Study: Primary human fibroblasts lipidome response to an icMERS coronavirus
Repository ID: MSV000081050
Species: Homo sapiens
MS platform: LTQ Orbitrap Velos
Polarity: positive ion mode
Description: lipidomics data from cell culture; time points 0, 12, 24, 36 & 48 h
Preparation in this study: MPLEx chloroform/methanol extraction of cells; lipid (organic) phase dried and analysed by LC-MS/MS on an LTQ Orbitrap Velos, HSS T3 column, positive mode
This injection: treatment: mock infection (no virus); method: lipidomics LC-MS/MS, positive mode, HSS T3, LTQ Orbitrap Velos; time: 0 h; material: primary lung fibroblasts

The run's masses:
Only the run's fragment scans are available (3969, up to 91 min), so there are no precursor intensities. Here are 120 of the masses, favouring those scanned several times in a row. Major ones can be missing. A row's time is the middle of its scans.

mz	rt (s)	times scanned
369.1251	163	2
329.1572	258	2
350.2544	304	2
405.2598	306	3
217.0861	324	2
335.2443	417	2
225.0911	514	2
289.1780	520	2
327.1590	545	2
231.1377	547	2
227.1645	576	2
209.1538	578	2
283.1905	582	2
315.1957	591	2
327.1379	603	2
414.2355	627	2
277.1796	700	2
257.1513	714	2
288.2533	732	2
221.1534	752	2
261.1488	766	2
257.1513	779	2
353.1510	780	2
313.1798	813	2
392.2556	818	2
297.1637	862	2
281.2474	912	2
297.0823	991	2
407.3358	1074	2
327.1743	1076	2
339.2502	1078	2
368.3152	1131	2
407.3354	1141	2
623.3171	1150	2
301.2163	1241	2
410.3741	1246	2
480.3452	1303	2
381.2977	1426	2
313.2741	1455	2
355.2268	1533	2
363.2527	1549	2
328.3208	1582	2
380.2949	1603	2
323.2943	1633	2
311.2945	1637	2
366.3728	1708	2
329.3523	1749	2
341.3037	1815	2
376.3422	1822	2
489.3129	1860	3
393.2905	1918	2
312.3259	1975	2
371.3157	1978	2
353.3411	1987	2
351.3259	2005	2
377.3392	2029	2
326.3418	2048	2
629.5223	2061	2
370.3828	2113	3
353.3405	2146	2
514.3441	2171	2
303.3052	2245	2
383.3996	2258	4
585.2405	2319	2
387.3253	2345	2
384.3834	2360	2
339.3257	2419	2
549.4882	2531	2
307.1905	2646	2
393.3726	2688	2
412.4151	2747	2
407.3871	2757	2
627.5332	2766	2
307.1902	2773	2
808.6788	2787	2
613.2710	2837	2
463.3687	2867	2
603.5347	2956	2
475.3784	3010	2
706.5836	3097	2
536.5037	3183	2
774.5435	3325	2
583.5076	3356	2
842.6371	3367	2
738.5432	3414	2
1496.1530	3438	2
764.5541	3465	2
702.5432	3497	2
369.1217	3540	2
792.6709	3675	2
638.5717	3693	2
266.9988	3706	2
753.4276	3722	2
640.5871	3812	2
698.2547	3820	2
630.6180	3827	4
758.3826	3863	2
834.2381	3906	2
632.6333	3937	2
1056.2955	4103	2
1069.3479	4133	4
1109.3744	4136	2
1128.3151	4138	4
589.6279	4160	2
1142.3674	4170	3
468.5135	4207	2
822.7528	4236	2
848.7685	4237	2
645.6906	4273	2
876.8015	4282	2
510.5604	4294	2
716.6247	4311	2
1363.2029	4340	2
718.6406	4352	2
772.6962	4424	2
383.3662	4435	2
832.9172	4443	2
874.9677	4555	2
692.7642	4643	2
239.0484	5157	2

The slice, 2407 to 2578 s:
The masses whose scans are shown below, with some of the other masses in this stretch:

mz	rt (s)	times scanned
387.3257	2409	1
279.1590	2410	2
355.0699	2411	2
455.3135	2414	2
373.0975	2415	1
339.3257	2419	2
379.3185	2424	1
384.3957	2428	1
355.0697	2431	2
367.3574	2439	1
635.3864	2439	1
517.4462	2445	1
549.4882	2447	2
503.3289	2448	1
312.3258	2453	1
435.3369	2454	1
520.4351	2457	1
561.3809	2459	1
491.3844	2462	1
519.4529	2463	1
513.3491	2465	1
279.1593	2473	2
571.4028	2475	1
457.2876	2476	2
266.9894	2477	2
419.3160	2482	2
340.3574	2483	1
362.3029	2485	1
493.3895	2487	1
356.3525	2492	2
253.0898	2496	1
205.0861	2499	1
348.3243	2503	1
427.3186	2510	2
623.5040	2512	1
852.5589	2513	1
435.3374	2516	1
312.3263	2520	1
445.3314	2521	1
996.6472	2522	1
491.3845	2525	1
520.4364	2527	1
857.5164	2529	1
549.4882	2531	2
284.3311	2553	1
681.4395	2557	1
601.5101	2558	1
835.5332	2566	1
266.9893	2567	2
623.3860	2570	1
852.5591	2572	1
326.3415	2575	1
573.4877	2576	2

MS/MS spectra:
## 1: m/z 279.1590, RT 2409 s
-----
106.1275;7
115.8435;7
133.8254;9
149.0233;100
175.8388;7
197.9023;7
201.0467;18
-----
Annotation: Likely formula C16H22O4 ([M+H]+, ion C16H23O4+). Estimated probability 0.89. Class: Benzene and substituted derivatives.
Annotated peaks: 149.0233 C8H5O3+

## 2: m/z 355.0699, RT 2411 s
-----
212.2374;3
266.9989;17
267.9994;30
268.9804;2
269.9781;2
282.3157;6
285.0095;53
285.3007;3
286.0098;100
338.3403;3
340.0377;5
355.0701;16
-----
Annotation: Reads as siloxane background ion. A better scan would help confirm this. Estimated probability 0.93.

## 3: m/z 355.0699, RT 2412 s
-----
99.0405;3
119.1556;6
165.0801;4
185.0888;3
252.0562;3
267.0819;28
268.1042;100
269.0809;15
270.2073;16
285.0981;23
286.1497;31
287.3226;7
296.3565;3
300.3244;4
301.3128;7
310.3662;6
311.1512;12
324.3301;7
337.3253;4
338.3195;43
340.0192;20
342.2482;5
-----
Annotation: Reads as siloxane background ion. A better scan would help confirm this. Estimated probability 0.93.

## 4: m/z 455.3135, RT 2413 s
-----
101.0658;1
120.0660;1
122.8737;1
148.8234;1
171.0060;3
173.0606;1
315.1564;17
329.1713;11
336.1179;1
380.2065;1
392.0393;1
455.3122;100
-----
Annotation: Likely formula C27H44O4 ([M+Na]+, ion C27H44NaO4+). Estimated probability 0.74. Class: Benzene and substituted derivatives. A better scan would help confirm this.
Annotated peaks: 455.3122 precursor; 329.1713 C18H26NaO4+; 315.1564 C17H24NaO4+

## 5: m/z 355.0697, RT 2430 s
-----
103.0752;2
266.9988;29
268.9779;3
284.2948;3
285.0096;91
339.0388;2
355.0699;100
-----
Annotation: Reads as siloxane background ion. Estimated probability 0.95.

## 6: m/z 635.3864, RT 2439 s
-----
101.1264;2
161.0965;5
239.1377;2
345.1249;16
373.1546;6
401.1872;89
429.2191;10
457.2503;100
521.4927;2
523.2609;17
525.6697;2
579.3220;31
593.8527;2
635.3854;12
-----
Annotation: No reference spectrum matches. Formula candidates: C39H56O5P+, score 0.31. Losses from the precursor: C4H8 to 579.3220.

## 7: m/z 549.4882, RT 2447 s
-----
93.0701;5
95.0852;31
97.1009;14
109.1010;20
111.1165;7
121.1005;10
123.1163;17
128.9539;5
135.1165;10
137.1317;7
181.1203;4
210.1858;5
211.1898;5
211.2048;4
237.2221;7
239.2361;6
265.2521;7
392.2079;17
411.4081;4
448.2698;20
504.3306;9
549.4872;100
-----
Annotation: Likely formula C35H66O5 ([M+H-H2O]+, ion C35H65O4+). Estimated probability 0.83.
Annotated peaks: 549.4872 precursor; 265.2521 C18H33O+; 239.2361 C16H31O+; 237.2221 C16H29O+; 211.2048 C14H27O+; 137.1317 C10H17+; 135.1165 C10H15+; 123.1163 C9H15+; 121.1005 C9H13+; 111.1165 C8H15+; 109.1010 C8H13+; 97.1009 C7H13+; 95.0852 C7H11+; 93.0701 C7H9+

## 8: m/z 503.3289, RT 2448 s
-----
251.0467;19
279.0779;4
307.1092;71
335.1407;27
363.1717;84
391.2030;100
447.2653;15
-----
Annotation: Likely formula C30H47O4P ([M+H]+, ion C30H48O4P+). Estimated probability 0.94. Class: Organic phosphoric acids and derivatives.
Possible structures for C30H47O4P [M+H]+ (probability): 0.51 bis(2,4-ditert-butylphenyl) ethyl phosphate, CCOP(=O)(Oc1ccc(C(C)(C)C)cc1C(C)(C)C)Oc1ccc(C(C)(C)C)cc1C(C)(C)C; 0.49 something else
Annotated peaks: 447.2653 C26H40O4P+ loss of C4H8; 391.2030 C22H32O4P+; 363.1717 C20H28O4P+; 335.1407 C18H24O4P+; 307.1092 C16H20O4P+; 251.0467 C12H12O4P+

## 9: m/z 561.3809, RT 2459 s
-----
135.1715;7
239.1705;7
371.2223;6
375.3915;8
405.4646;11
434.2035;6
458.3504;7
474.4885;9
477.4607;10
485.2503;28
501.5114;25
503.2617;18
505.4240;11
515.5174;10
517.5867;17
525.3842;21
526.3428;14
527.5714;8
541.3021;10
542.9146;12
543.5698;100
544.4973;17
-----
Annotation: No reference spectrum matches. No confident formula. Losses from the precursor: H2O + NH3 to 526.3428.

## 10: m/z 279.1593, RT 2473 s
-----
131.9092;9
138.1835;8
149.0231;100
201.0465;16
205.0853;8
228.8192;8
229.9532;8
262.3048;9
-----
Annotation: [M+H]+ of C16H22O4; a weak lead is Dibutyl phthalate, CCCCOC(=O)c1ccccc1C(=O)OCCCC or something close to it. Estimated probability 0.54. Class: Benzene and substituted derivatives.
Annotated peaks: 205.0853 C12H13O3+ loss of C4H10O; 149.0231 C8H5O3+

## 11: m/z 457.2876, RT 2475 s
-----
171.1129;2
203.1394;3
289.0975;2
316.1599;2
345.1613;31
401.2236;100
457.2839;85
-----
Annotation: Likely formula C28H41O3P ([M+H]+, ion C28H42O3P+). Estimated probability 0.71.
Possible structures for C28H41O3P [M+H]+ (probability): 0.27 CC(C)(C)c1cc(C(C)(C)C)c2op(O)oc3c(C(C)(C)C)cc(C(C)(C)C)cc3c2c1; 0.73 something else
Annotated peaks: 457.2839 precursor; 401.2236 C24H34O3P+ loss of C4H8; 345.1613 C20H26O3P+

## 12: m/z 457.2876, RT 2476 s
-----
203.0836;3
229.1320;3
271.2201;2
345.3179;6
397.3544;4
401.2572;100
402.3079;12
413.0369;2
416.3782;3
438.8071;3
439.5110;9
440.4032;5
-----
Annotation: Best ion formula, uncertain: C28H42O3P+. A better scan would help confirm this.

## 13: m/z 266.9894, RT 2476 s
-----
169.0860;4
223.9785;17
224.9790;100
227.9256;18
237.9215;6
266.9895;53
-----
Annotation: Reads as inorganic or metal-containing ion. Estimated probability 0.80.

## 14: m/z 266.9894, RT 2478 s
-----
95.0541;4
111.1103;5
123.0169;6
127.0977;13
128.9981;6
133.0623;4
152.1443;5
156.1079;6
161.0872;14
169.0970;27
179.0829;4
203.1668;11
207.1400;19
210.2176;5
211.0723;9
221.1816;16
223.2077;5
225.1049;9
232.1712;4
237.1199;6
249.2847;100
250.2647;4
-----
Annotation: Reads as inorganic or metal-containing ion. A better scan would help confirm this. Estimated probability 0.78.

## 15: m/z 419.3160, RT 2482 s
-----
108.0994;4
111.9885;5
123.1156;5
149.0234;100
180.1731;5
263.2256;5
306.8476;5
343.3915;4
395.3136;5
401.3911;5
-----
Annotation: Likely formula C26H42O4 ([M+H]+, ion C26H43O4+). Estimated probability 0.85. Class: Benzene and substituted derivatives.
Possible structures for C26H42O4 [M+H]+ (probability): 0.26 Diisononyl phthalate, CC(C)CCCCCCOC(=O)c1ccccc1C(=O)OCCCCCCC(C)C; 0.04 Octyl decyl phthalate, CCCCCCCCCCOC(=O)c1ccccc1C(=O)OCCCCCCCC; 0.03 2-O-butan-2-yl 1-O-tetradecyl benzene-1,2-dicarboxylate, CCCCCCCCCCCCCCOC(=O)c1ccccc1C(=O)OC(C)CC; 0.03 2-O-(5-methylhexyl) 1-O-undecyl benzene-1,2-dicarboxylate, CCCCCCCCCCCOC(=O)c1ccccc1C(=O)OCCCCC(C)C; 0.64 something else
Annotated peaks: 149.0234 C8H5O3+

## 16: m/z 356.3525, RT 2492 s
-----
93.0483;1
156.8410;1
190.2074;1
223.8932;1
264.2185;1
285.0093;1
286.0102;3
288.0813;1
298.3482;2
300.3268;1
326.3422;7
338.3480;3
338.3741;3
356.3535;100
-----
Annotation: Best ion formula, uncertain: C22H46NO2+.

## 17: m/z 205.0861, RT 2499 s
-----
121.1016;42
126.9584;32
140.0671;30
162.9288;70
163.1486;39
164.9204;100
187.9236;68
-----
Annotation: Reads as inorganic or metal-containing ion. Estimated probability 0.80.

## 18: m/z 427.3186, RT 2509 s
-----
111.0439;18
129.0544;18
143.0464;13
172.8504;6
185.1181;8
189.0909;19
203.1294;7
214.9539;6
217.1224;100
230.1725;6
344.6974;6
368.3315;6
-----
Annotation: Best ion formula, uncertain: C26H44NaO3+. Estimated probability 0.57.
Possible structures for C26H44O3 [M+Na]+ (probability): 0.24 1-(4-hydroxyphenyl)ethyl octadecanoate, CCCCCCCCCCCCCCCCCC(=O)OC(C)c1ccc(O)cc1; 0.76 something else
Annotated peaks: 217.1224 C14H17O2+; 189.0909 C12H13O2+; 185.1181 C10H17O3+; 143.0464 C8H8NaO+; 129.0544 C6H9O3+; 111.0439 C6H7O2+

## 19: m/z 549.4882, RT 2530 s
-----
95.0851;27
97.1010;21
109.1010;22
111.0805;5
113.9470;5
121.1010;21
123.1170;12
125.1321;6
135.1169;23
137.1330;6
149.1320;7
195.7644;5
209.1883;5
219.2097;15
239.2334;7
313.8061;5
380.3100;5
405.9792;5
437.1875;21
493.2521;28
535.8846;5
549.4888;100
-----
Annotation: Best ion formula, uncertain: C35H65O4+. Estimated probability 0.51.
Annotated peaks: 549.4888 precursor; 219.2097 C16H27+; 149.1320 C11H17+; 137.1330 C10H17+; 135.1169 C10H15+; 125.1321 C9H17+; 123.1170 C9H15+; 121.1010 C9H13+; 111.0805 C7H11O+; 109.1010 C8H13+; 97.1010 C7H13+; 95.0851 C7H11+

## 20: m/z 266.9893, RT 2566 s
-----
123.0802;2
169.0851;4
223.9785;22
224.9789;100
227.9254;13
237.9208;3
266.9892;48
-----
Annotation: Reads as inorganic or metal-containing ion. Estimated probability 0.80.

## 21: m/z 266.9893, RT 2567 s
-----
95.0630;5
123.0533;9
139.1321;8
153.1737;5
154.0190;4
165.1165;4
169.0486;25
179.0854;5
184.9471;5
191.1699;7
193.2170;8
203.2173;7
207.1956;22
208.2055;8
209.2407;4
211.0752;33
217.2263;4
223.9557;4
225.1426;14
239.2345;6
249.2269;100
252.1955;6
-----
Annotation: Reads as inorganic or metal-containing ion. A better scan would help confirm this. Estimated probability 0.78.

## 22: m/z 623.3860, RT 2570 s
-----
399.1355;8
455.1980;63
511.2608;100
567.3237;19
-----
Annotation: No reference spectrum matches. Formula candidates: C38H56O5P+, score 0.56. The first would be C38H55O5P as [M+H]+. If C38H56O5P+: assigned ions: 567.3237 C34H48O5P+, 511.2608 C30H40O5P+, 455.1980 C26H32O5P+, 399.1355 C22H24O5P+. Losses from the precursor: C4H8 to 567.3237.

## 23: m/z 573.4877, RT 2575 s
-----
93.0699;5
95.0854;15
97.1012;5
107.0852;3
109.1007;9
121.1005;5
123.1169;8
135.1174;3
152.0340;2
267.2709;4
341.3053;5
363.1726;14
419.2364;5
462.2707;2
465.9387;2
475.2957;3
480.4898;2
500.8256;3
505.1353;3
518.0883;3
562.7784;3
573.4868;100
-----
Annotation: Best ion formula, uncertain: C37H65O4+. Estimated probability 0.66.
Annotated peaks: 573.4868 precursor; 341.3053 C21H41O3+; 135.1174 C10H15+; 123.1169 C9H15+; 121.1005 C9H13+; 109.1007 C8H13+; 107.0852 C8H11+; 97.1012 C7H13+; 95.0854 C7H11+; 93.0699 C7H9+

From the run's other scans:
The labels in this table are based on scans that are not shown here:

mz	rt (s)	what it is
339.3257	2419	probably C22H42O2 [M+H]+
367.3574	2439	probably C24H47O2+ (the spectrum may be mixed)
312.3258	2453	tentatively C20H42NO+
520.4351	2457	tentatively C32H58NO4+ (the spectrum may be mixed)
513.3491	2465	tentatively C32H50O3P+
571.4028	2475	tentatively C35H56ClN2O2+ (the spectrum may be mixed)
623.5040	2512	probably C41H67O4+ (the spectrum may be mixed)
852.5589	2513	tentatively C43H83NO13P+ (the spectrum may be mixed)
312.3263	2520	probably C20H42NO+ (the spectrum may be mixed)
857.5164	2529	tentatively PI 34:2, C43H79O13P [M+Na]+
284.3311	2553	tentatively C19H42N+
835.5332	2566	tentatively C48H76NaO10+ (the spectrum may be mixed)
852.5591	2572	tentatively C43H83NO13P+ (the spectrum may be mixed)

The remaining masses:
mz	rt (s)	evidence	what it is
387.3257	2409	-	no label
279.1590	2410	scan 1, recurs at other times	probably C16H22O4 [M+H]+ (perhaps background, or a peak's tail)
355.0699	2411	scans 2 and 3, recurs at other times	probably a siloxane background ion (perhaps background, or a peak's tail)
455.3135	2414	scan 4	probably C27H44O4 [M+Na]+
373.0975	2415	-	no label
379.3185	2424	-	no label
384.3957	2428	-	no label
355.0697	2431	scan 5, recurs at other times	probably a siloxane background ion (perhaps background, or a peak's tail)
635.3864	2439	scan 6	no label
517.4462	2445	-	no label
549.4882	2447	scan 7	probably C35H66O5 [M+H-H2O]+
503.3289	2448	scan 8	probably C30H47O4P [M+H]+
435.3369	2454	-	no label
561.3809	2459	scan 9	no label
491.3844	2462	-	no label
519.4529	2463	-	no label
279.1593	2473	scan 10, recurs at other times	tentatively Dibutyl phthalate or an isomer, C16H22O4 [M+H]+, usually a lab contaminant (perhaps background, or a peak's tail)
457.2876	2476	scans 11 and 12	probably C28H41O3P [M+H]+
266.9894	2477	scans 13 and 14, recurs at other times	probably an inorganic or metal-containing ion (perhaps background, or a peak's tail)
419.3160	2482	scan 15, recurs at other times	probably C26H42O4 [M+H]+ (perhaps background, or a peak's tail)
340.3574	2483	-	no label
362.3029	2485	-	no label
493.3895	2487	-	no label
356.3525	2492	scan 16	tentatively C22H46NO2+
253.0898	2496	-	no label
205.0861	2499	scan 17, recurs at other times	probably an inorganic or metal-containing ion (perhaps background, or a peak's tail)
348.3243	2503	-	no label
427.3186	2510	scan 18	tentatively C26H44NaO3+
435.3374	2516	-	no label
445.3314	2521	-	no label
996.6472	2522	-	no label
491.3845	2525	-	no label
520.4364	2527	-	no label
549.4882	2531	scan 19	tentatively C35H65O4+
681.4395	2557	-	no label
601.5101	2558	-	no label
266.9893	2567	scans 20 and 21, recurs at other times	probably an inorganic or metal-containing ion (perhaps background, or a peak's tail)
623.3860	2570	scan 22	no label
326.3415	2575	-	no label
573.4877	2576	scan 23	tentatively C37H65O4+